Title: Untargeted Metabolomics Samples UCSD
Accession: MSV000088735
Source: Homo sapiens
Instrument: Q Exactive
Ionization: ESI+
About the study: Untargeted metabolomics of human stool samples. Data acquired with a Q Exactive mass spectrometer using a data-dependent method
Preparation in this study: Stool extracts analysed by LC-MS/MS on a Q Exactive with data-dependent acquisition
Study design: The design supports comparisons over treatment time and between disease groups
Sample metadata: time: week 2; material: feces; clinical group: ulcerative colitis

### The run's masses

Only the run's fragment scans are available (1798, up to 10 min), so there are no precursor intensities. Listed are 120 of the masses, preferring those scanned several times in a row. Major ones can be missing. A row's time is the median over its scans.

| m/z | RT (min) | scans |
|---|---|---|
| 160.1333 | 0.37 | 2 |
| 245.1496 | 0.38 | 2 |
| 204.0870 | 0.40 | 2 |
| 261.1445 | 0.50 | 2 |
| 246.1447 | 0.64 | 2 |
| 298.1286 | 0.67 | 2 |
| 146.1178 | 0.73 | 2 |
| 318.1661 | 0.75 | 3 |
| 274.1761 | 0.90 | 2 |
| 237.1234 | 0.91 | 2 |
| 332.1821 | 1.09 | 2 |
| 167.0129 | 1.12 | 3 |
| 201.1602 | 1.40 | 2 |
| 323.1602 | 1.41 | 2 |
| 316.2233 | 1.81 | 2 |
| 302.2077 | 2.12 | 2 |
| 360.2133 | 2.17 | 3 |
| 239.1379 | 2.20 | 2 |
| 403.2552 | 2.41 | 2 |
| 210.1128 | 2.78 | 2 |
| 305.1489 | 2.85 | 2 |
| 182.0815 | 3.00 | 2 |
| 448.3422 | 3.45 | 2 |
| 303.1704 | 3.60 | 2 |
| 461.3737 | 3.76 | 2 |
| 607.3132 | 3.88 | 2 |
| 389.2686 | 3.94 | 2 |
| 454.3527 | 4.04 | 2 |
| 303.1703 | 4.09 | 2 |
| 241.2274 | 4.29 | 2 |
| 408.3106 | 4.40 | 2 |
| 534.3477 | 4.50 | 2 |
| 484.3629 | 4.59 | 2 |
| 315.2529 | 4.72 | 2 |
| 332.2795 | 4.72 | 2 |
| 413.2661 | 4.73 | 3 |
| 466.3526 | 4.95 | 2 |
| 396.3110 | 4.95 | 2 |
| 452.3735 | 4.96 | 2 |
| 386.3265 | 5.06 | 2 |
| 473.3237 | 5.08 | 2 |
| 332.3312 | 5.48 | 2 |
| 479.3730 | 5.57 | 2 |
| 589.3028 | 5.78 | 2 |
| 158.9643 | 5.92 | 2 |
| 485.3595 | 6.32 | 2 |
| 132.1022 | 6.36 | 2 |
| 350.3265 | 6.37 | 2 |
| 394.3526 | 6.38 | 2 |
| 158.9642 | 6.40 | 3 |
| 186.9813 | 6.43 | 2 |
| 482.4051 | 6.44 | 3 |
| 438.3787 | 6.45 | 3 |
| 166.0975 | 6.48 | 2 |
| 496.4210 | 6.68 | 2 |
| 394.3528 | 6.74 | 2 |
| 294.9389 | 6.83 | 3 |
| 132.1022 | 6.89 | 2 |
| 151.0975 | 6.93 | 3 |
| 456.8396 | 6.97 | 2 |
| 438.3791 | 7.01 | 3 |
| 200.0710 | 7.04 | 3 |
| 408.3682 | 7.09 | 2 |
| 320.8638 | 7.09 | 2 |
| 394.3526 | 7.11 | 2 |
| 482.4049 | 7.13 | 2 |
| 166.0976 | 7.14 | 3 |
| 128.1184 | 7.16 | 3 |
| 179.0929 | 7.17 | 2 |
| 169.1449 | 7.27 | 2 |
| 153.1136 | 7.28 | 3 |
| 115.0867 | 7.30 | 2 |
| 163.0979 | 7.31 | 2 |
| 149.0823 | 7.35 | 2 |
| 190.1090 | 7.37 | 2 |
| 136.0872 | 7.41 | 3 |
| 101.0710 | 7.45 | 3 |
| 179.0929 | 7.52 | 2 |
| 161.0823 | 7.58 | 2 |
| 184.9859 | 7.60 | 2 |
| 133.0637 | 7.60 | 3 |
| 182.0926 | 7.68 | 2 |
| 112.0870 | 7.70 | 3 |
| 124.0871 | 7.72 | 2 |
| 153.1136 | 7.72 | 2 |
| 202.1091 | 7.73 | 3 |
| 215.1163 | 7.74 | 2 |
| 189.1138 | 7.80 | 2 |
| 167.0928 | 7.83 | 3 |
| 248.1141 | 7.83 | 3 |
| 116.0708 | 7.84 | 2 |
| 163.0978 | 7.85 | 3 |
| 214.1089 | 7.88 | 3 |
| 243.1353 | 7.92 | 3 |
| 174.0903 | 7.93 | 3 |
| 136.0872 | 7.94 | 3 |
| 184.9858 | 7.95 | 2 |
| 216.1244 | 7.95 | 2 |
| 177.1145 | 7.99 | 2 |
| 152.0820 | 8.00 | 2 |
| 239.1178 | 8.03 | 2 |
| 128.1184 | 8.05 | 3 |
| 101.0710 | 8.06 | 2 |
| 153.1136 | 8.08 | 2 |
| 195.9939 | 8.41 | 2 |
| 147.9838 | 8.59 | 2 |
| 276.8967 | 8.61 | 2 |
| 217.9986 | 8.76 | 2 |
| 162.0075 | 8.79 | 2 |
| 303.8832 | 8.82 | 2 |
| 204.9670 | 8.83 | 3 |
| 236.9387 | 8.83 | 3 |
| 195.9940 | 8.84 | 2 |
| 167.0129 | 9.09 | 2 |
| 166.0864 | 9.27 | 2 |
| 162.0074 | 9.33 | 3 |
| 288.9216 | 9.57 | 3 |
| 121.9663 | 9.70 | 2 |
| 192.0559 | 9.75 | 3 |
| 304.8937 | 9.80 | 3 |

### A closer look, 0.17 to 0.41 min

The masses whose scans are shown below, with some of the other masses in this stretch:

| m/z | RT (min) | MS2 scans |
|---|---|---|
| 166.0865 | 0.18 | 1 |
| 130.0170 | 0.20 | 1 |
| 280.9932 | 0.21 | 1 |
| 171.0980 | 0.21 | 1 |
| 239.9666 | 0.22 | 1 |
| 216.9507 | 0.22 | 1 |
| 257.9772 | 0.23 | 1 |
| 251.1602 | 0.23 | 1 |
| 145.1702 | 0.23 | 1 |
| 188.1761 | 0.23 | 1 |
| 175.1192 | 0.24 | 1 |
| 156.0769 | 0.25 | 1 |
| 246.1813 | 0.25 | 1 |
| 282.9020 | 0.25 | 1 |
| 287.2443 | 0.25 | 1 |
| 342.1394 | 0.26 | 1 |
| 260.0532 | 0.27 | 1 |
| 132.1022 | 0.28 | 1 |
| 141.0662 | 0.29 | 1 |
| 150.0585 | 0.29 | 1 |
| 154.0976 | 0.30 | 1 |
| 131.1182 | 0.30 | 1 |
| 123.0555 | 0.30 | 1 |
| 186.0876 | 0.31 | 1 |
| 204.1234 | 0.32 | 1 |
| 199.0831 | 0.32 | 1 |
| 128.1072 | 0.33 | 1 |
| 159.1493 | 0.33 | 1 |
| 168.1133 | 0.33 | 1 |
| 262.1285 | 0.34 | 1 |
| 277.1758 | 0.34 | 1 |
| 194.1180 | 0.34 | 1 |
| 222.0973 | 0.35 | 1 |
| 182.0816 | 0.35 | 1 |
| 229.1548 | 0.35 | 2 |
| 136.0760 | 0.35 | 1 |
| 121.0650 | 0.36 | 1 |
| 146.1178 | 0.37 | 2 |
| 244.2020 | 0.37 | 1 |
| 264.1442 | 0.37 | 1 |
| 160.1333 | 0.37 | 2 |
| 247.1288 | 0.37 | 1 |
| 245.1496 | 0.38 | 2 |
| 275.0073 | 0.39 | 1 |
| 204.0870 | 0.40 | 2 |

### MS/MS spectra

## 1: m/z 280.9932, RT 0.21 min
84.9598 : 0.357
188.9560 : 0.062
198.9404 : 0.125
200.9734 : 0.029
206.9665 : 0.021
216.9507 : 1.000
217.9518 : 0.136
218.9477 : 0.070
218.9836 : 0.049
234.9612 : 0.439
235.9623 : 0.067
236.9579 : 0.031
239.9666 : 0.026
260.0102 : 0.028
Likely inorganic or metal-containing ion. Estimated probability 0.80.

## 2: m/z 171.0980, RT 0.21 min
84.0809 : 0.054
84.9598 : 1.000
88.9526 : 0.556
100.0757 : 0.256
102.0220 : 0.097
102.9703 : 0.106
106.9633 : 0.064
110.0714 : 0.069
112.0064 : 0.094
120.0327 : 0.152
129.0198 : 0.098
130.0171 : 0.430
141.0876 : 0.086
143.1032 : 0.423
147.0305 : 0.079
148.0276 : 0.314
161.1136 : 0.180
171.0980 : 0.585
Mass differences fit CO to 143.1032. No formula scored well. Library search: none.

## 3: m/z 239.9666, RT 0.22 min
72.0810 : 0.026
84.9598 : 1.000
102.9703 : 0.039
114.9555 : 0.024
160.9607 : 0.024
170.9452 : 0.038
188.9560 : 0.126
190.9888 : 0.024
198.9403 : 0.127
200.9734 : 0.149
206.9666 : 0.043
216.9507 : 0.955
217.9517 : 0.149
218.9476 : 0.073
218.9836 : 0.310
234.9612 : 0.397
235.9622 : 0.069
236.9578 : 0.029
Likely inorganic or metal-containing ion. Estimated probability 0.80.

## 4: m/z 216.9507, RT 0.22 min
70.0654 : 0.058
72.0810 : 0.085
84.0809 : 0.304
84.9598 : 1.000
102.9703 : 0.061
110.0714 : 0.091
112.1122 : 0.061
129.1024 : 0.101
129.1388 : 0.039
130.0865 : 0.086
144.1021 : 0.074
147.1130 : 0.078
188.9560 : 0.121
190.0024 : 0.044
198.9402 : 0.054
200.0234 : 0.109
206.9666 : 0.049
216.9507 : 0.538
Likely inorganic or metal-containing ion. This scan alone may not settle the call. Estimated probability 0.78.

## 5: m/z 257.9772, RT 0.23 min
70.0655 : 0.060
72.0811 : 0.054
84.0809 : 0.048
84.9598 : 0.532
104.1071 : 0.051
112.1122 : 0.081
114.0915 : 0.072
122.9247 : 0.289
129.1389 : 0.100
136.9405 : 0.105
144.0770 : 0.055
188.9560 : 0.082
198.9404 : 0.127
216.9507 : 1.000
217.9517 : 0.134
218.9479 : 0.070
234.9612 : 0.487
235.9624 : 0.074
Likely inorganic or metal-containing ion. Estimated probability 0.80.

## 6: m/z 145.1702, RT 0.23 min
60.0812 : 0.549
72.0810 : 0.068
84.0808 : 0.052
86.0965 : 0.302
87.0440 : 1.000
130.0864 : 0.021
The ion is C8H21N2+. Much of the strong signal is not assigned to this ion.

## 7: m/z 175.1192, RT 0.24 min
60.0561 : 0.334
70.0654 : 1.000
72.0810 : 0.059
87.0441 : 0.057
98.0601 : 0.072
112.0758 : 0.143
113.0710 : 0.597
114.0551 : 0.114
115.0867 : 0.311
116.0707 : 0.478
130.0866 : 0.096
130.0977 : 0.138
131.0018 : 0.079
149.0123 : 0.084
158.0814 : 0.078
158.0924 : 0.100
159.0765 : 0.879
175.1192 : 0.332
The ion is C6H15N4O2+. Estimated probability 1.00. Class: Carboxylic acids and derivatives. Possibly formed in the source.
Peak formulas, by exact mass:
- 70.0654 C4H8N+
- 72.0810 C4H10N+
- 87.0441 C4H7O2+
- 98.0601 C5H8NO+
- 113.0710 C5H9N2O+
- 114.0551 C5H8NO2+
- 115.0867 C5H11N2O+
- 116.0707 C5H10NO2+
- 130.0977 C5H12N3O+
- 158.0924 C6H12N3O2+
- 175.1192 C6H15N4O2+ (precursor)

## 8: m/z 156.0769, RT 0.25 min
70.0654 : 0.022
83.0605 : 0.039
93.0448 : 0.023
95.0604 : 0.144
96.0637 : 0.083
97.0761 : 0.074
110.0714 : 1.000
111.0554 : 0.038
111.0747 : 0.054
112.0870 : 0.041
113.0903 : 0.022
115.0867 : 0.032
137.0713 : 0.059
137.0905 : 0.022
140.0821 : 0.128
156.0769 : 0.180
[M+H]+ of C6H9N3O2, probably histidine, NC(Cc1c[nH]cn1)C(=O)O. Estimated probability 0.85. Class: Carboxylic acids and derivatives.
Peak formulas, by exact mass:
- 95.0604 C5H7N2+
- 97.0761 C5H9N2+
- 110.0714 C5H8N3+ histidine immonium
- 112.0870 C5H10N3+
- 156.0769 C6H10N3O2+ (precursor)
Ranked candidates for C6H9N3O2 [M+H]+:
- histidine, NC(Cc1c[nH]cn1)C(=O)O (85%)
- something else (15%)

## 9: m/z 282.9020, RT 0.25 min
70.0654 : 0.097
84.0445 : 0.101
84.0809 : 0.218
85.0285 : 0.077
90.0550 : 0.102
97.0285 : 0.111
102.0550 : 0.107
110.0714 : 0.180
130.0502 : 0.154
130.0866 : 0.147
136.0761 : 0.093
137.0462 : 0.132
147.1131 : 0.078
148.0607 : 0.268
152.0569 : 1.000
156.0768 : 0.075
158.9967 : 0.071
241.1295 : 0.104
Fragments with one fitting formula: 70.0654 C4H8N+. No formula scored well. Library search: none.

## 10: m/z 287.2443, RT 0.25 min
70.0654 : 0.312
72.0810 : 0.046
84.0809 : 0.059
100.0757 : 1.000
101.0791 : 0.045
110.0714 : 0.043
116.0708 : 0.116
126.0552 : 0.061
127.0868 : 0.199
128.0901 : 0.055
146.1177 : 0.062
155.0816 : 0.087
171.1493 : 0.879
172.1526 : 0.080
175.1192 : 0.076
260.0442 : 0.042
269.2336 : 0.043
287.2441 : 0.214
Tentatively N1,N12-Diacetylspermine, CC(=O)NCCCNCCCCNCCCNC(C)=O (C14H30N4O2, [M+H]+). Estimated probability 0.70. Class: Carboximidic acids and derivatives.
Peak formulas, by exact mass:
- 70.0654 C4H8N+
- 72.0810 C4H10N+
- 84.0809 C5H10N+
- 100.0757 C5H10NO+
- 110.0714 C5H8N3+
- 116.0708 C5H10NO2+
- 126.0552 C6H8NO2+
- 127.0868 C6H11N2O+
- 146.1177 C7H16NO2+
- 155.0816 C7H11N2O2+
- 171.1493 C9H19N2O+
- 175.1192 C6H15N4O2+
- 269.2336 C14H29N4O+
- 287.2441 C14H31N4O2+ (precursor)
Ranked candidates for C14H30N4O2 [M+H]+:
- N1,N12-Diacetylspermine, CC(=O)NCCCNCCCCNCCCNC(C)=O (70%)
- something else (30%)

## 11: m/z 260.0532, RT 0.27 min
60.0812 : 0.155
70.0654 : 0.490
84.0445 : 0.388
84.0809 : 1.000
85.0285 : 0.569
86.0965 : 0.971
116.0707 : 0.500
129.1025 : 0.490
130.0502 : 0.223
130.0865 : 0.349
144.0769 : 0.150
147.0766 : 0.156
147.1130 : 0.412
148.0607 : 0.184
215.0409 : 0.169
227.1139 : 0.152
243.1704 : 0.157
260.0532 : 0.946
Best ion formula, uncertain: C8H15KNO6+. Another ion of the same compound would help confirm this. Estimated probability 0.68.
Peak formulas, by exact mass:
- 60.0812 C3H10N+
- 70.0654 C4H8N+
- 84.0445 C4H6NO+
- 84.0809 C5H10N+
- 85.0285 C4H5O2+
- 86.0965 C5H12N+
- 116.0707 C5H10NO2+
- 130.0502 C5H8NO3+
- 130.0865 C6H12NO2+
- 148.0607 C5H10NO4+
- 260.0532 C8H15KNO6+ (precursor)

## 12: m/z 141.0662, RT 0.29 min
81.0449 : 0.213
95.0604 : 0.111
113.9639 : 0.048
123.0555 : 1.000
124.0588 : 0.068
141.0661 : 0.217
Tentatively imidazole propionate, O=C(O)CCc1c[nH]cn1 (C6H8N2O2, [M+H]+). Estimated probability 0.53. Class: Azoles.
Peak formulas, by exact mass:
- 81.0449 C4H5N2+
- 95.0604 C5H7N2+
- 123.0555 C6H7N2O+
- 141.0661 C6H9N2O2+ (precursor)
Ranked candidates for C6H8N2O2 [M+H]+:
- imidazole propionate, O=C(O)CCc1c[nH]cn1 (53%)
- 2-(1,2-dihydropyrazin-2-yl)acetic acid, O=C(O)CC1C=NC=CN1 (5%)
- something else (42%)

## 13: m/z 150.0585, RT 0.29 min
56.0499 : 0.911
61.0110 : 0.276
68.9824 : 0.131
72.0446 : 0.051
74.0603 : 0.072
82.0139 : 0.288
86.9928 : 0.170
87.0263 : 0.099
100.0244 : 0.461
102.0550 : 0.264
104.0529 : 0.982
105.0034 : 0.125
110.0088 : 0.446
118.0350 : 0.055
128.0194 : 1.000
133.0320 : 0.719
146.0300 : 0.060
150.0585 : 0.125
[M+H]+ of C5H11NO2S, probably Methionine, CSCCC(N)C(=O)O. Estimated probability 0.78. Class: Carboxylic acids and derivatives.
Peak formulas, by exact mass:
- 56.0499 C3H6N+
- 61.0110 C2H5S+
- 72.0446 C3H6NO+
- 74.0603 C3H8NO+
- 87.0263 C4H7S+
- 102.0550 C4H8NO2+
- 104.0529 C4H10NS+
- 133.0320 C5H9O2S+
- 150.0585 C5H12NO2S+ (precursor)
Ranked candidates for C5H11NO2S [M+H]+:
- Methionine, CSCCC(N)C(=O)O (78%)
- something else (22%)

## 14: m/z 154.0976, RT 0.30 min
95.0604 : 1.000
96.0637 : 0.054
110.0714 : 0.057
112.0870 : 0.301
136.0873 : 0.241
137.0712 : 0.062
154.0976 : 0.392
[M+H]+ of C7H11N3O, probably N-Acetylhistamine, CC(=O)NCCc1c[nH]cn1. Estimated probability 0.88.
Peak formulas, by exact mass:
- 95.0604 C5H7N2+ (piece *CCc1c[nH]cn1)
- 110.0714 C5H8N3+
- 112.0870 C5H10N3+
- 136.0873 C7H10N3+
- 137.0712 C7H9N2O+
- 154.0976 C7H12N3O+ (precursor)
Ranked candidates for C7H11N3O [M+H]+:
- N-Acetylhistamine, CC(=O)NCCc1c[nH]cn1 (88%)
- something else (12%)

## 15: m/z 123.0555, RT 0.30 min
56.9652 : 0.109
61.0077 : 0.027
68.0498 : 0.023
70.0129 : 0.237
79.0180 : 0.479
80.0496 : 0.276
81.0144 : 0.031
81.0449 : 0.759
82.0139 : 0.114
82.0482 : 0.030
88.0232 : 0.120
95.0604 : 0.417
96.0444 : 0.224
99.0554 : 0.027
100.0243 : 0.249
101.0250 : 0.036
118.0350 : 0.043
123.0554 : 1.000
C6H7N2O+; most likely C6H6N2O as [M+H]+. No structure assigned. Estimated probability 0.84.
Peak formulas, by exact mass:
- 79.0180 C5H3O+
- 80.0496 C5H6N+
- 81.0449 C4H5N2+
- 95.0604 C5H7N2+
- 96.0444 C5H6NO+
- 123.0554 C6H7N2O+ (precursor)
Ranked candidates:
- 2-Acetylpyrazine, CC(=O)c1cnccn1 as [M+H]+ (40%)
- imidazole propionate, O=C(O)CCc1c[nH]cn1 as [M+H-H2O]+ (7%)
- something else (53%)

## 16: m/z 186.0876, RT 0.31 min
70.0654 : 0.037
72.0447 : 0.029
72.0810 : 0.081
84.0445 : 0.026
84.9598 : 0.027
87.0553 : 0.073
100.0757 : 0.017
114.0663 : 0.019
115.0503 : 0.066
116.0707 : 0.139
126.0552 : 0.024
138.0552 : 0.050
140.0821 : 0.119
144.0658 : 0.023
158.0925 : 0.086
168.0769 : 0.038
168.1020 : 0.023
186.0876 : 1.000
Best ion formula, uncertain: C7H12N3O3+. Estimated probability 0.59.
Peak formulas, by exact mass:
- 70.0654 C4H8N+
- 72.0447 C3H6NO+
- 72.0810 C4H10N+
- 84.0445 C4H6NO+
- 87.0553 C3H7N2O+
- 100.0757 C5H10NO+
- 114.0663 C4H8N3O+
- 115.0503 C4H7N2O2+
- 116.0707 C5H10NO2+
- 126.0552 C6H8NO2+
- 140.0821 C6H10N3O+
- 144.0658 C6H10NO3+
- 158.0925 C6H12N3O2+
- 168.0769 C7H10N3O2+
- 186.0876 C7H12N3O3+ (precursor)

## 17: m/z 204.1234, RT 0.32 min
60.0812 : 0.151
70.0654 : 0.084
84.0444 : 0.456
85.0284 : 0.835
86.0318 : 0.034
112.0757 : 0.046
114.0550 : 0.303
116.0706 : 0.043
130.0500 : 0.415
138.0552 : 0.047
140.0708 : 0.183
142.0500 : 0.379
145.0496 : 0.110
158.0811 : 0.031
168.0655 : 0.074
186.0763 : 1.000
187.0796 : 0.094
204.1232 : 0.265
The ion is C9H18NO4+. Estimated probability 0.98.
Peak formulas, by exact mass:
- 60.0812 C3H10N+
- 70.0654 C4H8N+
- 84.0444 C4H6NO+
- 85.0284 C4H5O2+
- 112.0757 C6H10NO+
- 114.0550 C5H8NO2+
- 116.0706 C5H10NO2+
- 130.0500 C5H8NO3+
- 138.0552 C7H8NO2+
- 140.0708 C7H10NO2+
- 142.0500 C6H8NO3+
- 145.0496 C6H9O4+
- 204.1232 C9H18NO4+ (precursor)

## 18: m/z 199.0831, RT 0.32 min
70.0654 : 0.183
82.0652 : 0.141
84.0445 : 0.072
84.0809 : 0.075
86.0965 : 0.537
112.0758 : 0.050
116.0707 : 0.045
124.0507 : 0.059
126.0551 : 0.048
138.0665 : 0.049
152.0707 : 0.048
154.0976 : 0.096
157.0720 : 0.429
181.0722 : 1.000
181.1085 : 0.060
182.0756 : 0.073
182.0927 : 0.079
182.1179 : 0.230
C7H11N4O3+; most likely C7H10N4O3 as [M+H]+. No structure assigned. Estimated probability 0.96.
Peak formulas, by exact mass:
- 70.0654 C4H8N+
- 82.0652 C5H8N+
- 84.0445 C4H6NO+
- 84.0809 C5H10N+
- 112.0758 C6H10NO+
- 116.0707 C5H10NO2+
- 124.0507 C5H6N3O+
- 126.0551 C6H8NO2+
- 138.0665 C6H8N3O+
- 157.0720 C5H9N4O2+
- 181.0722 C7H9N4O2+
Ranked candidates for C7H10N4O3 [M+H]+:
- 5-Acetylamino-6-amino-3-methyluracil, CC(=O)Nc1c(N)[nH]c(=O)n(C)c1=O (17%)
- something else (83%)

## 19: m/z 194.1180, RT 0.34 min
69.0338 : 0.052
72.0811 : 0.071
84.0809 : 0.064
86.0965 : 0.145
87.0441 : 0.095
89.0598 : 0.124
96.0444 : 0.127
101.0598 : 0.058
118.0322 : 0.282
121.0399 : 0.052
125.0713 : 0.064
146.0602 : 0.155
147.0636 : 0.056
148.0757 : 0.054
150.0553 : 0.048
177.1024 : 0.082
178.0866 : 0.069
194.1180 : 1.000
Best ion formula, uncertain: C11H16NO2+. Estimated probability 0.59.
Peak formulas, by exact mass:
- 69.0338 C4H5O+
- 72.0811 C4H10N+
- 84.0809 C5H10N+
- 86.0965 C5H12N+
- 87.0441 C4H7O2+
- 96.0444 C5H6NO+
- 101.0598 C5H9O2+
- 146.0602 C9H8NO+
- 148.0757 C9H10NO+
- 150.0553 C8H8NO2+
- 178.0866 C10H12NO2+
- 194.1180 C11H16NO2+ (precursor)

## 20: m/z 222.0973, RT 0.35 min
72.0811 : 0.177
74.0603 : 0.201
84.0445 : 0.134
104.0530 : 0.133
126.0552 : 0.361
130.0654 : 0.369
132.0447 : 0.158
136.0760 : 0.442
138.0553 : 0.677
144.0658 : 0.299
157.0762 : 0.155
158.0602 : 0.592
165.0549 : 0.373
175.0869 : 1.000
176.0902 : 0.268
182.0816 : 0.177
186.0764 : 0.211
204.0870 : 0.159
The ion is C8H16NO6+.

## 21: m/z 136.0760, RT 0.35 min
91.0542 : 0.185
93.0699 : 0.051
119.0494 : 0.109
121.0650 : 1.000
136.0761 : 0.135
The ion is C8H10NO+. Possibly formed in the source.

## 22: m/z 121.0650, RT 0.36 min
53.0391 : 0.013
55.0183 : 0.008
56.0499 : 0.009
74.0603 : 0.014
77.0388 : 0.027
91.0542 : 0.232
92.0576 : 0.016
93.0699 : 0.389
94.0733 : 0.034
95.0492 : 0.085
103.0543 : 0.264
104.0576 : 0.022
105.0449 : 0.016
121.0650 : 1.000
The ion is C8H9O+. Estimated probability 1.00.
Peak formulas, by exact mass:
- 77.0388 C6H5+
- 91.0542 C7H7+
- 93.0699 C7H9+
- 95.0492 C6H7O+
- 103.0543 C8H7+
- 121.0650 C8H9O+ (precursor)

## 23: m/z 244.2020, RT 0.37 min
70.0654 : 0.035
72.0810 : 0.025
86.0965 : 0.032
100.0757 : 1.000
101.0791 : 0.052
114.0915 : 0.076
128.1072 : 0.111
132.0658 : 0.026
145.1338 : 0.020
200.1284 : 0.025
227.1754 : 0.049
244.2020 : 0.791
C12H26N3O2+; most likely C12H25N3O2 as [M+H]+. No structure assigned. Estimated probability 0.98. Class: Carboxylic acids and derivatives.
Peak formulas, by exact mass:
- 100.0757 C5H10NO+
- 114.0915 C6H12NO+
- 128.1072 C7H14NO+
- 227.1754 C12H23N2O2+
- 244.2020 C12H26N3O2+ (precursor)
Ranked candidates for C12H25N3O2 [M+H]+:
- CCC(=O)NCCCCNCCCNC(C)=O (in silico) (17%)
- CCC(=O)NCCCNCCCCNC(C)=O (in silico) (4%)
- something else (79%)

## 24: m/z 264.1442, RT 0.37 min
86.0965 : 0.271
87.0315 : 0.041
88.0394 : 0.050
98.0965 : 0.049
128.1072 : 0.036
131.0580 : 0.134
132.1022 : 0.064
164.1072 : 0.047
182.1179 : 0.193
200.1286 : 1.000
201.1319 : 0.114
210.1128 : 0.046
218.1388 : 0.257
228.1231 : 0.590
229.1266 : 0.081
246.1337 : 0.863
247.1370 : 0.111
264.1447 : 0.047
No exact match. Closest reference: a known compound, CC(C)CC(NC(C=O)C(O)C(O)C(O)CO)C(=O)O ([M+H]+ 294.1547), shifted by -30.0106 (-CH2O). Formula C11H21NO6, [M+H]+. The formula is firmer than the structure.
Peak formulas, by exact mass:
- 86.0965 C5H12N+
- 88.0394 C3H6NO2+
- 98.0965 C6H12N+
- 128.1072 C7H14NO+
- 132.1022 C6H14NO2+
- 164.1072 C10H14NO+
- 182.1179 C10H16NO2+
- 200.1286 C10H18NO3+
- 210.1128 C11H16NO3+
- 218.1388 C10H20NO4+
- 228.1231 C11H18NO4+
- 246.1337 C11H20NO5+
- 264.1447 C11H22NO6+ (precursor)

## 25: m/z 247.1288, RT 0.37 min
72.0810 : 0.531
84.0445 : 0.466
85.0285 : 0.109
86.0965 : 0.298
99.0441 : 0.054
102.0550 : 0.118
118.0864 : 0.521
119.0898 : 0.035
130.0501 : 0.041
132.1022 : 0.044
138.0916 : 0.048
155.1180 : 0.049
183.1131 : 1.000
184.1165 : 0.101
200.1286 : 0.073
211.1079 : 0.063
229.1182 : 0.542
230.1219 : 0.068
C10H19N2O5+; most likely C10H18N2O5 as [M+H]+. No structure assigned. Estimated probability 0.99. Class: Carboxylic acids and derivatives.
Peak formulas, by exact mass:
- 72.0810 C4H10N+
- 84.0445 C4H6NO+
- 85.0285 C4H5O2+
- 86.0965 C5H12N+
- 99.0441 C5H7O2+
- 102.0550 C4H8NO2+
- 118.0864 C5H12NO2+
- 130.0501 C5H8NO3+
- 132.1022 C6H14NO2+
- 138.0916 C8H12NO+
- 155.1180 C8H15N2O+
- 183.1131 C9H15N2O2+
- 211.1079 C10H15N2O3+
- 229.1182 C10H17N2O4+
Ranked candidates for C10H18N2O5 [M+H]+:
- H-glu-val-oh, CC(C)C(NC(=O)C(N)CCC(=O)O)C(=O)O (49%)
- gamma-glutamylvaline, CC(C)C(NC(=O)CCC(N)C(=O)O)C(=O)O (9%)
- something else (42%)

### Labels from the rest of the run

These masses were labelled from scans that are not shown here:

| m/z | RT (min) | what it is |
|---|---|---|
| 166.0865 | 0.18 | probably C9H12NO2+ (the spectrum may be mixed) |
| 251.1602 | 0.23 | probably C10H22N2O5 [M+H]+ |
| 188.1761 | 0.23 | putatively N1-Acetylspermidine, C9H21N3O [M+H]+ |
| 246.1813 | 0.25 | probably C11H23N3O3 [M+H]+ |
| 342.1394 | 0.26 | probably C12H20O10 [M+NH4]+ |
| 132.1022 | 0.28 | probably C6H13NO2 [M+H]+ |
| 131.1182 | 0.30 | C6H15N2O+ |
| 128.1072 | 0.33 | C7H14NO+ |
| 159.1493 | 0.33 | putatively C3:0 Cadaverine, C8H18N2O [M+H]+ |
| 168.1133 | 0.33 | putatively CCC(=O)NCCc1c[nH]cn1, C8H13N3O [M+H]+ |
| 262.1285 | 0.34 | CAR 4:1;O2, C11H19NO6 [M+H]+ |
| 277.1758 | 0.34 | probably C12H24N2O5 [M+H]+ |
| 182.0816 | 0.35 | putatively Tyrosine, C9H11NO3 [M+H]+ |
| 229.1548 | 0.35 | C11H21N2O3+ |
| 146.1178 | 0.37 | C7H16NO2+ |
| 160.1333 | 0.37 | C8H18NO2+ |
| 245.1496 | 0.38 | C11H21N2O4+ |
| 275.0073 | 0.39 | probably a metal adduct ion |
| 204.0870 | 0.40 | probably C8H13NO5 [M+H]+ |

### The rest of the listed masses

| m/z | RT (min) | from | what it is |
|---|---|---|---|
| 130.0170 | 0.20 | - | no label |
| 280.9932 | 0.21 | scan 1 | probably an inorganic or metal-containing ion |
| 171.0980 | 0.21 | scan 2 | no label |
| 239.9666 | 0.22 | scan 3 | probably an inorganic or metal-containing ion |
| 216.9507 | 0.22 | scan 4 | probably an inorganic or metal-containing ion |
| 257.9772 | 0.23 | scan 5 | probably an inorganic or metal-containing ion |
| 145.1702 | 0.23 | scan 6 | probably C8H21N2+ (the spectrum may be mixed) |
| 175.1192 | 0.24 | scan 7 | C6H15N4O2+ |
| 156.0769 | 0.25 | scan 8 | likely histidine, C6H9N3O2 [M+H]+ |
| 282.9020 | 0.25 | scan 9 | no label |
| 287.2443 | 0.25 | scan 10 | tentatively N1,N12-Diacetylspermine, C14H30N4O2 [M+H]+ |
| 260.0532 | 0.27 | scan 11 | tentatively C8H15KNO6+ |
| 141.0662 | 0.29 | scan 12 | tentatively imidazole propionate, C6H8N2O2 [M+H]+ |
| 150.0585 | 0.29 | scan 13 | likely Methionine, C5H11NO2S [M+H]+ |
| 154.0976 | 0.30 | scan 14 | likely N-Acetylhistamine, C7H11N3O [M+H]+ |
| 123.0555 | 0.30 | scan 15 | probably C6H6N2O [M+H]+ |
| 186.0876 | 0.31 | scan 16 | tentatively C7H12N3O3+ |
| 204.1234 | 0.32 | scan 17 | C9H18NO4+ |
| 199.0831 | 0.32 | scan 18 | probably C7H10N4O3 [M+H]+ |
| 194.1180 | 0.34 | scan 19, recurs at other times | tentatively C11H16NO2+ (perhaps background, or a peak's tail) |
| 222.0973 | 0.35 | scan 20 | probably C8H16NO6+ |
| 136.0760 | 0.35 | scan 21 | probably C8H10NO+ |
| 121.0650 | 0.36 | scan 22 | C8H9O+ |
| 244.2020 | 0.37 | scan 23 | probably C12H25N3O2 [M+H]+ |
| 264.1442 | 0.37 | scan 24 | probably C11H21NO6 [M+H]+ |
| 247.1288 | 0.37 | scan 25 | probably C10H18N2O5 [M+H]+ |